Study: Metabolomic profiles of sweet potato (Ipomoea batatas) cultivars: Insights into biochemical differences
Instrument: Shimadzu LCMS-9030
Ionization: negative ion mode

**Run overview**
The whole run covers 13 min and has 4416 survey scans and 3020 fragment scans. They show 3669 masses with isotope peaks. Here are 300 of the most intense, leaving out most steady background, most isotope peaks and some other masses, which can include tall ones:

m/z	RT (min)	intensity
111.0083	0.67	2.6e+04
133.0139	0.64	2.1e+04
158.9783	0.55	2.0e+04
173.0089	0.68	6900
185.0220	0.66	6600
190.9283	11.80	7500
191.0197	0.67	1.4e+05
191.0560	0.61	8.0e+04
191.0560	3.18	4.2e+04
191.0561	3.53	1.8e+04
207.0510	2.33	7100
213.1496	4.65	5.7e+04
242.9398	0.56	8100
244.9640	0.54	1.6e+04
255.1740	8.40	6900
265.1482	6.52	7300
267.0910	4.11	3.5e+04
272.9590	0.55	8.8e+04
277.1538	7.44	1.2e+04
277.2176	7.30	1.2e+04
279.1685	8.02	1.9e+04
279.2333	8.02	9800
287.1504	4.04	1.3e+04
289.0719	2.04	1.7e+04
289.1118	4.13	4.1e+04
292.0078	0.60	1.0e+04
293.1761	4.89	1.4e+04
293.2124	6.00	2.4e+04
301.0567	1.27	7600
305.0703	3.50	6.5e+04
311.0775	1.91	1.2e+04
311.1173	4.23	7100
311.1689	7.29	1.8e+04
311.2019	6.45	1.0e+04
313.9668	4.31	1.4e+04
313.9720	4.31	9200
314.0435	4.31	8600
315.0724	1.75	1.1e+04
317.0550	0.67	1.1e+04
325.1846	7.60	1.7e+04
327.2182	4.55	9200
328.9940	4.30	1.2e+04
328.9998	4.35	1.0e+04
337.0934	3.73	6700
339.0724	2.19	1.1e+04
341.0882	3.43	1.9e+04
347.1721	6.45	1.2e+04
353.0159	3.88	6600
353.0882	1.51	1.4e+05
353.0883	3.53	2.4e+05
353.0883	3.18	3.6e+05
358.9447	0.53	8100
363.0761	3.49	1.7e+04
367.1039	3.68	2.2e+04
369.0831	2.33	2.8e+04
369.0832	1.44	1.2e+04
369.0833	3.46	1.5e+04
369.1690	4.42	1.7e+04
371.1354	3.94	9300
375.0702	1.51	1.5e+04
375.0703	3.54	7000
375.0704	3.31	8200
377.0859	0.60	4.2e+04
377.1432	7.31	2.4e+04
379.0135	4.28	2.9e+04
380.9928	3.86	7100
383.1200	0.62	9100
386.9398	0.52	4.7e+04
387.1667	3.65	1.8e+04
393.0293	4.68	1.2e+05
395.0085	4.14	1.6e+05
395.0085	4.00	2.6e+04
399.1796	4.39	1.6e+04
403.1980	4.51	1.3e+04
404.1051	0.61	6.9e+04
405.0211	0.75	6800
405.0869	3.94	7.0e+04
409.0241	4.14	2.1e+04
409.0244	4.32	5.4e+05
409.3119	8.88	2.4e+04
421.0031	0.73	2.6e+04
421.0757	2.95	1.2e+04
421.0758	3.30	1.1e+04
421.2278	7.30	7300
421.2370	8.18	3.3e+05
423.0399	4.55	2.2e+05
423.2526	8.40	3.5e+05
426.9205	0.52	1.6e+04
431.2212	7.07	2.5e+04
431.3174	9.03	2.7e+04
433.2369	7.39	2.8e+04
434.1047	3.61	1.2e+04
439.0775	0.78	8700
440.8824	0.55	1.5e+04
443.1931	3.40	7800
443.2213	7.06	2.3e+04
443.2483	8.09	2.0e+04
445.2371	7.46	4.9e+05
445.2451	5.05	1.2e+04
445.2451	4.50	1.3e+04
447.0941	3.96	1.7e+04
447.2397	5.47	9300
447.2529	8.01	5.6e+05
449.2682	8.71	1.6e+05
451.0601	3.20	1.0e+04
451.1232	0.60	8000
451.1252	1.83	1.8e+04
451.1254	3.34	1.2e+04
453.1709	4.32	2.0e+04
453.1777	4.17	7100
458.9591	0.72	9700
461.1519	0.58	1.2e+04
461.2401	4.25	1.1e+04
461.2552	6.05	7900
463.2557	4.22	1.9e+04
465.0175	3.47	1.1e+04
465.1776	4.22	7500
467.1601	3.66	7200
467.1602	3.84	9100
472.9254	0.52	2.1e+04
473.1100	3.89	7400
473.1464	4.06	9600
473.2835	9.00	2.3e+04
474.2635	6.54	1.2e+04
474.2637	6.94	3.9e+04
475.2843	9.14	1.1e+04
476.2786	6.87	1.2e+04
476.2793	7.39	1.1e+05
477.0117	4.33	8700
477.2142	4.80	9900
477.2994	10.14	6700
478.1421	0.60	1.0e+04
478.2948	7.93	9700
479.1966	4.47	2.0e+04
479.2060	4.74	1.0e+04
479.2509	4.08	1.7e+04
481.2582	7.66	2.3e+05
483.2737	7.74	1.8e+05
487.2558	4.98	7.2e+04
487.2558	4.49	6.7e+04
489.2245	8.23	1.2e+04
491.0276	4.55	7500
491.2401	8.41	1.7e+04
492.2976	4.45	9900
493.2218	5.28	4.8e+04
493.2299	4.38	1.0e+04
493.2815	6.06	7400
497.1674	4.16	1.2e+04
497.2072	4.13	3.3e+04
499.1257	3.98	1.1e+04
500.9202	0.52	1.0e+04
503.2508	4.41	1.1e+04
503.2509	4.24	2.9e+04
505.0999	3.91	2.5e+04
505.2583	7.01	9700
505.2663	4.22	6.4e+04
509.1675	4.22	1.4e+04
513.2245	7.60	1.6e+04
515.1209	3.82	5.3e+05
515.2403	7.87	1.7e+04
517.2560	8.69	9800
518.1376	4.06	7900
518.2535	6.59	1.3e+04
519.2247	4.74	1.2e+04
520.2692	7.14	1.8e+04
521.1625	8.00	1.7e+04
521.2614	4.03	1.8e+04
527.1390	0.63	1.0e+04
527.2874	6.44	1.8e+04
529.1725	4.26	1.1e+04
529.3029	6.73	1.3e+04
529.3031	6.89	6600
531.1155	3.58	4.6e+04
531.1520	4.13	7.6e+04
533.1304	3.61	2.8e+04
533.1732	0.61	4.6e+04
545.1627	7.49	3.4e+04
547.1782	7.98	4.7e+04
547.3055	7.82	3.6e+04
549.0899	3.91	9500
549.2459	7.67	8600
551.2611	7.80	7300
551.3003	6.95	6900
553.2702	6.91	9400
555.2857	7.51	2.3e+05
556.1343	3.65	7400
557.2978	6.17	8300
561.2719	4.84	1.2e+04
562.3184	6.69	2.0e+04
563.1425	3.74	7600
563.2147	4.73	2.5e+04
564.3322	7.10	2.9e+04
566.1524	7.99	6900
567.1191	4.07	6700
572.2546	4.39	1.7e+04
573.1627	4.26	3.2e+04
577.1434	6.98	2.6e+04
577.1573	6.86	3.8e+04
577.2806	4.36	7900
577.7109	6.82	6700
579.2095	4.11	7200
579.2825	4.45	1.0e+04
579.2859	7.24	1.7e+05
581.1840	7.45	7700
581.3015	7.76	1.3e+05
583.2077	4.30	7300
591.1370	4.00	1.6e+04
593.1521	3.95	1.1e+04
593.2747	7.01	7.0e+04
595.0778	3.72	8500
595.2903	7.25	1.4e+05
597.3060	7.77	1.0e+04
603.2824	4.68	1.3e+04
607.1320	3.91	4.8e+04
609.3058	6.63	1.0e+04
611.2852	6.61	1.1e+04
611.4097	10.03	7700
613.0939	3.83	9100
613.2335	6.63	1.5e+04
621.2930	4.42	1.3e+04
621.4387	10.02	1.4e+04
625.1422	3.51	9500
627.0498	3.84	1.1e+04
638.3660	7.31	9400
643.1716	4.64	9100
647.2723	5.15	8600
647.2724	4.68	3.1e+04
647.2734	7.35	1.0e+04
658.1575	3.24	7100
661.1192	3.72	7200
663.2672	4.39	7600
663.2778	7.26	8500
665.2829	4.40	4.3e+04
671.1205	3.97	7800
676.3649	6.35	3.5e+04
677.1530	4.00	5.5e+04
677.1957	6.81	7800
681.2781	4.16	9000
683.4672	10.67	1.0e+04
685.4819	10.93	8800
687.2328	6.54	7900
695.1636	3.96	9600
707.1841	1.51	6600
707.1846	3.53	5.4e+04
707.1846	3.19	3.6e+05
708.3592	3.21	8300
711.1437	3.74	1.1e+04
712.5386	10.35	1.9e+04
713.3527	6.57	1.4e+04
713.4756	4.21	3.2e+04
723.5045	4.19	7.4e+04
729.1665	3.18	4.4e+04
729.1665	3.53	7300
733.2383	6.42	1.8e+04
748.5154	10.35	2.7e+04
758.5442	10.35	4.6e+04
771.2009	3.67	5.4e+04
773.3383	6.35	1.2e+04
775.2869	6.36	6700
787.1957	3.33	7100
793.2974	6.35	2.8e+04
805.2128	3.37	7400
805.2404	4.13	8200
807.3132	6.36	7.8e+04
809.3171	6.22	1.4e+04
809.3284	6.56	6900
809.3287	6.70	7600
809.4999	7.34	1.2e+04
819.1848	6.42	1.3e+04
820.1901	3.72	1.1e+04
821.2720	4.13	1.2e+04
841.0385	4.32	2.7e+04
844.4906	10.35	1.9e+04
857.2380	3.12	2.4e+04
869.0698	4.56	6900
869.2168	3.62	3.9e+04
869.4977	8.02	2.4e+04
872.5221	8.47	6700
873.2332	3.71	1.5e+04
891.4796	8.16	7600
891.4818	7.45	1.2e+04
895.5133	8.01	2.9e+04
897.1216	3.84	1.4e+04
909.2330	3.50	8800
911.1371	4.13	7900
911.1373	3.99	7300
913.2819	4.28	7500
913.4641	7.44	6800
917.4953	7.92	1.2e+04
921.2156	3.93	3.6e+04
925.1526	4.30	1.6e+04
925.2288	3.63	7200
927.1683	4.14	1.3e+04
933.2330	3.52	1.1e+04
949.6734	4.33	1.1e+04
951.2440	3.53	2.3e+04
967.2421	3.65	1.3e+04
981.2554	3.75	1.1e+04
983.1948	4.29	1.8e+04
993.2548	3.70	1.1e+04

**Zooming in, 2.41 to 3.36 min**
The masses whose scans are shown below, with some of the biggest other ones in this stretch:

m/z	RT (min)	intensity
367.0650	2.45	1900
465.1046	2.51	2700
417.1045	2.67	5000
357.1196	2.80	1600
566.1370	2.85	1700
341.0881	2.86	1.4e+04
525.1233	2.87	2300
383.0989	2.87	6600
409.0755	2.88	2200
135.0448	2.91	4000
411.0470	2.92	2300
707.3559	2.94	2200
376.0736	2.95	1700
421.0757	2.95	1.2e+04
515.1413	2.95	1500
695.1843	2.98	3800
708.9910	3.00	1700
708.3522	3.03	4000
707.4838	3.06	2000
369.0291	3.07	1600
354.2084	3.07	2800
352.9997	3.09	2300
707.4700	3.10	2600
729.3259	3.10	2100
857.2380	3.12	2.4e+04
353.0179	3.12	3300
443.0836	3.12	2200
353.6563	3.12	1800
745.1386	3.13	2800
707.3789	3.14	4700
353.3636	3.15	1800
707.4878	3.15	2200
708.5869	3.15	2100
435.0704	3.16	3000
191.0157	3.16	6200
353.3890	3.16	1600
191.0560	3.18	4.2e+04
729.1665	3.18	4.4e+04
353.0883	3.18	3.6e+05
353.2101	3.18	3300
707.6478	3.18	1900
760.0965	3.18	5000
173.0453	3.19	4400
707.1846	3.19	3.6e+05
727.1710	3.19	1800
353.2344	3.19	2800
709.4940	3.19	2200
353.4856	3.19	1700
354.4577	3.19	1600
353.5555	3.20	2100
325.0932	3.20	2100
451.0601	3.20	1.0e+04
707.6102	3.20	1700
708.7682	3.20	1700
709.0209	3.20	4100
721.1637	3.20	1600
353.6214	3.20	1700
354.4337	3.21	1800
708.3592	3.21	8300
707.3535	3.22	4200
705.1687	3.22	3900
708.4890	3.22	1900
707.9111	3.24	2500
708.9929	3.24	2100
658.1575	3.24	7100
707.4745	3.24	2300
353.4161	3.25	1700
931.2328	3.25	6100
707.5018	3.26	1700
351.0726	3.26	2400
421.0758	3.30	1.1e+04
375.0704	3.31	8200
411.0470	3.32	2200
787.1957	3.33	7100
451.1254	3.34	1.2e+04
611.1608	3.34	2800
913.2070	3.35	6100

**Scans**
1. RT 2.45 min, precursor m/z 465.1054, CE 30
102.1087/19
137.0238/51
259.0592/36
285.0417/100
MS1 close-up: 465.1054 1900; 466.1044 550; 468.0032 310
Mass differences fit C6H12O6 to 285.0417. The ion is C21H21O12-. A better scan would help confirm this.

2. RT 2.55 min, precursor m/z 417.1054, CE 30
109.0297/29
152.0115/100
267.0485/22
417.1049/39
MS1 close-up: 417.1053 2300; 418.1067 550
C17H21O12-; most likely C17H22O12 as [M-H]-. No structure assigned.
Candidates for C17H22O12 [M-H]-, with the chance of each:
- 0.13 O=C(O)c1cc(OC2OCC(O)C(O)C2OC2OCC(O)(CO)C2O)ccc1O
- 0.87 other

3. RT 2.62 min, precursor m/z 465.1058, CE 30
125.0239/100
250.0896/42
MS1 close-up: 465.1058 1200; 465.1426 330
C21H21O12-; most likely C21H22O12 as [M-H]-. No structure assigned. A better scan would help confirm this.

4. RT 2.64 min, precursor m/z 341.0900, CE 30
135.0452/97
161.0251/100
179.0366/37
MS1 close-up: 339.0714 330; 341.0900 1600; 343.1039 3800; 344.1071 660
Mass differences fit C6H10O5 to 179.0366, C6H12O6 to 161.0251. C15H17O9-; most likely C15H18O9 as [M-H]-. No structure assigned. A better scan would help confirm this.

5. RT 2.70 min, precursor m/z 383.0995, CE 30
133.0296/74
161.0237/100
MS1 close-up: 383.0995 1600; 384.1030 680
Peaks explained: 161.0237 C9H5O3-, 133.0296 C8H5O2-. C17H19O10-; most likely C17H20O10 as [M-H]-. No structure assigned.

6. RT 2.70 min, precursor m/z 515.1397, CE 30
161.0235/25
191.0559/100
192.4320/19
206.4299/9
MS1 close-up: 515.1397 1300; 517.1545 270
C22H27O14-; most likely C22H28O14 as [M-H]-. No structure assigned. A better scan would help confirm this.

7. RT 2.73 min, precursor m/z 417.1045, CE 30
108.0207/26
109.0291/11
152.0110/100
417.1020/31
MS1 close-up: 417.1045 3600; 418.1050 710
Tentatively O=C(O)c1cc(OC2OCC(O)C(O)C2OC2OCC(O)(CO)C2O)ccc1O or a related isomer (C17H22O12, [M-H]-). Likely class: Organooxygen compounds.
Candidates for C17H22O12 [M-H]-, with the chance of each:
- 0.30 O=C(O)c1cc(OC2OCC(O)C(O)C2OC2OCC(O)(CO)C2O)ccc1O
- 0.70 other

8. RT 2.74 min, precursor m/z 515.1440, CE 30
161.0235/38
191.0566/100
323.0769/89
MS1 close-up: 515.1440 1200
Best ion formula, uncertain: C22H27O14-. A better scan would help confirm this.

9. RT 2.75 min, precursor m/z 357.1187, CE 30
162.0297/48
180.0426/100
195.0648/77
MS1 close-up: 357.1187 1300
Mass differences fit C6H10O5 to 195.0648. Best ion formula, uncertain: C16H21O9-. A better scan would help confirm this.

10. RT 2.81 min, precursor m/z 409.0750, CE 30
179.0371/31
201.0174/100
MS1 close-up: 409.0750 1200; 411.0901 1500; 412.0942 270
Appears at about the same time as scan 4, and the two masses fit one molecule, C15H18O9, as [M-H]- there and [M-H+HCOONa]- here. So this ion is probably C16H18NaO11-.

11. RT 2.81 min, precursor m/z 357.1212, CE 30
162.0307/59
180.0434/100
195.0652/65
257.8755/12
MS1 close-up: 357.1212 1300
C16H21O9-; most likely C16H22O9 as [M-H]-. No structure assigned.

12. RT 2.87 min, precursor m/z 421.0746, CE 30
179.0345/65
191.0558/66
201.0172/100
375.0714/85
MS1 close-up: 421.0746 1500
Best ion formula, uncertain: C17H18NaO11-. Another ion of the same compound would help confirm this.

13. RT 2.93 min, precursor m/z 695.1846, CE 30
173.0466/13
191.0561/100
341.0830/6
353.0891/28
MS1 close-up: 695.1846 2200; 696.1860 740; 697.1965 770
Peaks explained: 341.0830 C22H13O4-, 191.0561 C7H11O6-. C31H35O18-; most likely C31H36O18 as [M-H]-. No structure assigned.

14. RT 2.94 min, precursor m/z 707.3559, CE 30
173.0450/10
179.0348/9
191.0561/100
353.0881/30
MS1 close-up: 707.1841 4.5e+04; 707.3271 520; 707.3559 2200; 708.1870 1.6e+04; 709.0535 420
Candidate ion formulas, none certain: C39H51N2O10- 0.20. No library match. The spectrum may be mixed.

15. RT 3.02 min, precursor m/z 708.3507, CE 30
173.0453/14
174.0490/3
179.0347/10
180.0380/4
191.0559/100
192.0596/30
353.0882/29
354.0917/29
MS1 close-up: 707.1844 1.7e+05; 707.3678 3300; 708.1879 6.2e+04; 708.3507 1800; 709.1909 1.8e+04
No formula scored well. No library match. The spectrum may be mixed.

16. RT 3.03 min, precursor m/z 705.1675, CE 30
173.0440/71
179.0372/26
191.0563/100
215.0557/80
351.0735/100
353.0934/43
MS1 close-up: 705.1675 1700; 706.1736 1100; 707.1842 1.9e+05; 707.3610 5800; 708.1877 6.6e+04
Assigned product ions: 353.0934 C9H21O14-, 215.0557 C9H11O6-, 191.0563 C7H11O6-. The ion is C32H33O18-. Likely class: Organooxygen compounds.

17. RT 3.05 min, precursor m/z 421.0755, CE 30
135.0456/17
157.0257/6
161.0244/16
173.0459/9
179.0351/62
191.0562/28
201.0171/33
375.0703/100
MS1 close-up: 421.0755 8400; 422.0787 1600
No formula scored well. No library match.

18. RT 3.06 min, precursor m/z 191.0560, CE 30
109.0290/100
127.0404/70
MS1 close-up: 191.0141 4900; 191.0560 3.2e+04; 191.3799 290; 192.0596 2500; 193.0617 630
Mass differences fit CH2O2 + H2O to 127.0404. Assigned product ions: 127.0404 C6H7O3-, 109.0290 C6H5O2-. C7H11O6-; most likely C6H10O4 as [M+HCOO]-. No structure assigned.
Candidates for C6H10O4 [M+HCOO]-, with the chance of each:
- 0.47 Conduritol, OC1C=CC(O)C(O)C1O
- 0.53 other

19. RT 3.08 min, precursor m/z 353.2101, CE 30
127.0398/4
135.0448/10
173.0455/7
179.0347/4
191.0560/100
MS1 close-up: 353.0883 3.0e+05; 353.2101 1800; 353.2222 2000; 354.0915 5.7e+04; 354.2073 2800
Candidate ion formulas, none certain: C16H34O6P- 0.80. If right, neutral C16H35O6P, [M-H]-. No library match. The spectrum may be mixed.

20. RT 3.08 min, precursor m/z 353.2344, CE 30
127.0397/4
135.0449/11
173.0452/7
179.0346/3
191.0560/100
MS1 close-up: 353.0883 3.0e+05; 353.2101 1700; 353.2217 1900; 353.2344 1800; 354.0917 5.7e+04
Assigned product ions: 173.0452 C7H9O5-, 135.0449 C8H7O2-. The ion is C20H33O5-. Some main peaks are unassigned, so the spectrum may be mixed. The spectrum may be mixed.

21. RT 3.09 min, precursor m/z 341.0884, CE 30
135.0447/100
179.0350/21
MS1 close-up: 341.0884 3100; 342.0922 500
Mass differences fit C6H10O5 to 179.0350. Assigned ions: 179.0350 C9H7O4-, 135.0447 C8H7O2-. Likely Caffeic acid hexoside, O=C(C=Cc1ccc(O)c(O)c1)OC1OC(CO)C(O)C(O)C1O or a close isomer (C15H18O9, [M-H]-).
Candidates for C15H18O9 [M-H]-, with the chance of each:
- 0.13 Caffeic acid hexoside, O=C(C=Cc1ccc(O)c(O)c1)OC1OC(CO)C(O)C(O)C1O
- 0.05 O=C(C=Cc1ccc(O)c(O)c1)OC1C(O)C(O)C(O)C(O)C1O
- 0.05 O=CC(OC(=O)C=Cc1ccc(O)c(O)c1)C(O)C(O)C(O)CO
- 0.04 Glucocaffeic acid, O=C(O)C=Cc1ccc(OC2OC(CO)C(O)C(O)C2O)c(O)c1
- 0.03 Caffeic acid 3-glucoside, O=C(O)C=Cc1ccc(O)c(OC2OC(CO)C(O)C(O)C2O)c1
- 0.70 other

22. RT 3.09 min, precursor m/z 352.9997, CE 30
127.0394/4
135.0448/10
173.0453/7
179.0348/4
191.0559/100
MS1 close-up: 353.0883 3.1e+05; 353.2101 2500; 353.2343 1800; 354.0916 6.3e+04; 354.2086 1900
Candidate ion formulas, none certain: C14H11O7P2- 0.75. If right, neutral C14H12O7P2, [M-H]-. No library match. The spectrum may be mixed.

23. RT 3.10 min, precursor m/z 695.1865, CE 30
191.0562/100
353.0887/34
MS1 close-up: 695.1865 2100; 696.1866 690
C31H35O18-; most likely C31H36O18 as [M-H]-. No structure assigned. A better scan would help confirm this.

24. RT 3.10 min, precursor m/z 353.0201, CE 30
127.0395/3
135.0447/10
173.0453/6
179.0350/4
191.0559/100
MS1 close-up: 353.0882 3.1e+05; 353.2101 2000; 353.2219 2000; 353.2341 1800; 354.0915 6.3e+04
Candidate ion formulas, none certain: C11H15O9P2- 0.76. If right, neutral C11H16O9P2, [M-H]-. If C11H15O9P2-: fragments: 191.0559 C7H11O6-, 173.0453 C7H9O5-, 135.0447 C8H7O2-. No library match. The spectrum may be mixed.

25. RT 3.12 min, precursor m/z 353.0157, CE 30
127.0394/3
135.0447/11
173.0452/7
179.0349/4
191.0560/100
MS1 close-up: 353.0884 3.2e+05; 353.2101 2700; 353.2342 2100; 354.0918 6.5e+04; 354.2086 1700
Candidate ion formulas, none certain: C15H13O6S2- 0.40. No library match. The spectrum may be mixed.

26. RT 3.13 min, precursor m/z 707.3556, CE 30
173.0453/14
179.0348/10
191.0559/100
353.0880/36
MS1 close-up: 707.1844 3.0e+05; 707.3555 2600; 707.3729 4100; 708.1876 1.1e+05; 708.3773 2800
Candidate ion formulas, none certain: C39H51N2O10- 0.31. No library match. The spectrum may be mixed.

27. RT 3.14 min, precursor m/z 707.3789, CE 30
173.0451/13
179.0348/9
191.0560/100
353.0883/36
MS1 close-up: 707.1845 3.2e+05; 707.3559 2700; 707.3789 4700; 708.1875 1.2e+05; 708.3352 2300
Candidate ion formulas, none certain: C36H55N2O12- 0.11. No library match. The spectrum may be mixed.

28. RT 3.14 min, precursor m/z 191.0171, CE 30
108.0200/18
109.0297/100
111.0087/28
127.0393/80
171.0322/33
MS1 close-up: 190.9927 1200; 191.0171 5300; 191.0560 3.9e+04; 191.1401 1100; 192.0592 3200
Small ions: 108.0200 C4H2N3O-. No formula scored well. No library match. The spectrum may be mixed.

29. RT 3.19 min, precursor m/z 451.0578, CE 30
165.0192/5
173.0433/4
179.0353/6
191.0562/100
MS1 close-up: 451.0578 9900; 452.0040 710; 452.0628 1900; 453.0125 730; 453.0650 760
Candidate ion formulas, none certain: C17H15N4O9S- 0.16. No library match.

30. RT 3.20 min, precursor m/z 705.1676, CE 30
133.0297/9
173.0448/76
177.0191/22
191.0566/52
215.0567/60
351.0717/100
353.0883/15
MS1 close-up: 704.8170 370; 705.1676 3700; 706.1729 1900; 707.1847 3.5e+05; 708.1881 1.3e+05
Assigned ions: 351.0717 C16H15O9-, 215.0567 C9H11O6-, 173.0448 C7H9O5-. The ion is C32H33O18-.

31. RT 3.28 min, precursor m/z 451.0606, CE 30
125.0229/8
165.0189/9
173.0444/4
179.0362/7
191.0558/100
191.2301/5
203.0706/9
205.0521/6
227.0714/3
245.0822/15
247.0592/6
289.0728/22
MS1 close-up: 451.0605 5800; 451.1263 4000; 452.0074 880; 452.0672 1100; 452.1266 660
Candidate ion formulas, none certain: C14H19N4O9S2- 0.13. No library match.

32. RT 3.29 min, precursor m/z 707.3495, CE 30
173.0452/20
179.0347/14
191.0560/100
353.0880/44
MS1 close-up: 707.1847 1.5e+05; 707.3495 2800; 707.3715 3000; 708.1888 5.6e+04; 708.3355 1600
Candidate ion formulas, none certain: C33H55O16- 0.68. If right, neutral C33H56O16, [M-H]-. If C33H55O16-: fragments: 353.0880 C16H17O9-, 191.0560 C7H11O6-, 179.0347 C9H7O4-, 173.0452 C7H9O5-. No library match. The spectrum may be mixed.

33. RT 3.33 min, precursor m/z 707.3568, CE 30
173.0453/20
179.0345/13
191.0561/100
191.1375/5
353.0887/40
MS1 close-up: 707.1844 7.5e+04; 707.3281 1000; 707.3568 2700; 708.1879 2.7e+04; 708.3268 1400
Candidate ion formulas, none certain: C39H51N2O10- 0.10. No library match. The spectrum may be mixed.

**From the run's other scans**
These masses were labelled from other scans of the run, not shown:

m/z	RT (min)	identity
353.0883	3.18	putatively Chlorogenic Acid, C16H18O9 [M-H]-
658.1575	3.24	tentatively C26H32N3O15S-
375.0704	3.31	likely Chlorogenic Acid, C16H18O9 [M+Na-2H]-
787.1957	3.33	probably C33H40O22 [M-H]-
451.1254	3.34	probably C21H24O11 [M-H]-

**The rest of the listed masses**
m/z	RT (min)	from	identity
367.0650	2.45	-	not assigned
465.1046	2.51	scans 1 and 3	probably C21H22O12 [M-H]-
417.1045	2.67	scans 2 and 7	tentatively O=C(O)c1cc(OC2OCC(O)C(O)C2OC2OCC(O)(CO)C2O)ccc1O or an isomer, C17H22O12 [M-H]-
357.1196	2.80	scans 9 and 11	probably C16H22O9 [M-H]-
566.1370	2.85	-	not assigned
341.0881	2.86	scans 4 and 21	likely Caffeic acid hexoside or an isomer, C15H18O9 [M-H]-
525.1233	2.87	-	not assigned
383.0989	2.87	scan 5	probably C17H20O10 [M-H]-
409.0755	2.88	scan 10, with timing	probably [M-H+HCOONa]- of the molecule that gives 341.0881 (likely Caffeic acid hexoside or an isomer)
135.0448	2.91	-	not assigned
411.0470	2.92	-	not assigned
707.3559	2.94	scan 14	not assigned
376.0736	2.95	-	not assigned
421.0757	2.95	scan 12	tentatively C17H18NaO11-
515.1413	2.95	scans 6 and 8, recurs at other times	probably C22H28O14 [M-H]- (perhaps background, or a peak's tail)
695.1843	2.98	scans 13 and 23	probably C31H36O18 [M-H]-
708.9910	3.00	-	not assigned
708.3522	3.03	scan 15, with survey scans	probably an isotope peak of 707.3486
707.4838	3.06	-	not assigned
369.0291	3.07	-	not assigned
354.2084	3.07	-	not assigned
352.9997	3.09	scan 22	not assigned
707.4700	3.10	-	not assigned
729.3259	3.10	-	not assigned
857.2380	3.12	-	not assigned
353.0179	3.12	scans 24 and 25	not assigned
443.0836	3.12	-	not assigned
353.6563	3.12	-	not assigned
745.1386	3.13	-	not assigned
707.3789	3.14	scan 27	not assigned
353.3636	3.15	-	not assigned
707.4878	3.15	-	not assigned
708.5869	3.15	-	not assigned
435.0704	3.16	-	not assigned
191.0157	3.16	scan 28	not assigned
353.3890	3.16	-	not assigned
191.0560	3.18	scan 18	probably C6H10O4 [M+HCOO]-
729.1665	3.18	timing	probably [2M+Na-2H]- of the molecule that gives 353.0883 (putatively Chlorogenic Acid)
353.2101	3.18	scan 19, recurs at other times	not assigned (perhaps background, or a peak's tail)
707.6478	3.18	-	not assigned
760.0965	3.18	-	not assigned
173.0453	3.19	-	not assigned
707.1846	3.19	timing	probably [2M-H]- of the molecule that gives 353.0883 (putatively Chlorogenic Acid)
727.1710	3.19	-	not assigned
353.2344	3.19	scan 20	probably C20H33O5- (the spectrum may be mixed)
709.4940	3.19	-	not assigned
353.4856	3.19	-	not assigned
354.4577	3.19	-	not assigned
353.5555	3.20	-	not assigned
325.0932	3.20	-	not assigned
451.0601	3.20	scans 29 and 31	not assigned
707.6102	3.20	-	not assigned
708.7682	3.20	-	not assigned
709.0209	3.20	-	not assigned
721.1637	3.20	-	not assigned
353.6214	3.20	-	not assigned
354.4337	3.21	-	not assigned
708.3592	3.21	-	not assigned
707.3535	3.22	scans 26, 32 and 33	not assigned
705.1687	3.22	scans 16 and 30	C32H33O18-
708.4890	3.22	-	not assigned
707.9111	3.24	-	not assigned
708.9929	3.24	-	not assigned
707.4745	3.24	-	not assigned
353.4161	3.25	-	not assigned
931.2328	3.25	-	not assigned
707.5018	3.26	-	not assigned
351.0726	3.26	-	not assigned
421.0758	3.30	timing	probably [M-H+HCOONa]- of the molecule that gives 375.0704 (likely Chlorogenic Acid)
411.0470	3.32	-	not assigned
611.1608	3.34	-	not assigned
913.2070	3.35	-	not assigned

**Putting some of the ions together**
- At 2.86 min, 2 masses probably come from one molecule, likely Caffeic acid hexoside or an isomer (C15H18O9): 341.0881 [M-H]- and 409.0755 [M-H+HCOONa]-.
- At 3.18 min, 3 masses probably come from one molecule, putatively Chlorogenic Acid (C16H18O9): 353.0883 [M-H]-, 707.1846 [2M-H]- and 729.1665 [2M+Na-2H]-.
- At 3.31 min, 2 masses probably come from one molecule, likely Chlorogenic Acid (C16H18O9): 375.0704 [M+Na-2H]- and 421.0758 [M-H+HCOONa]-.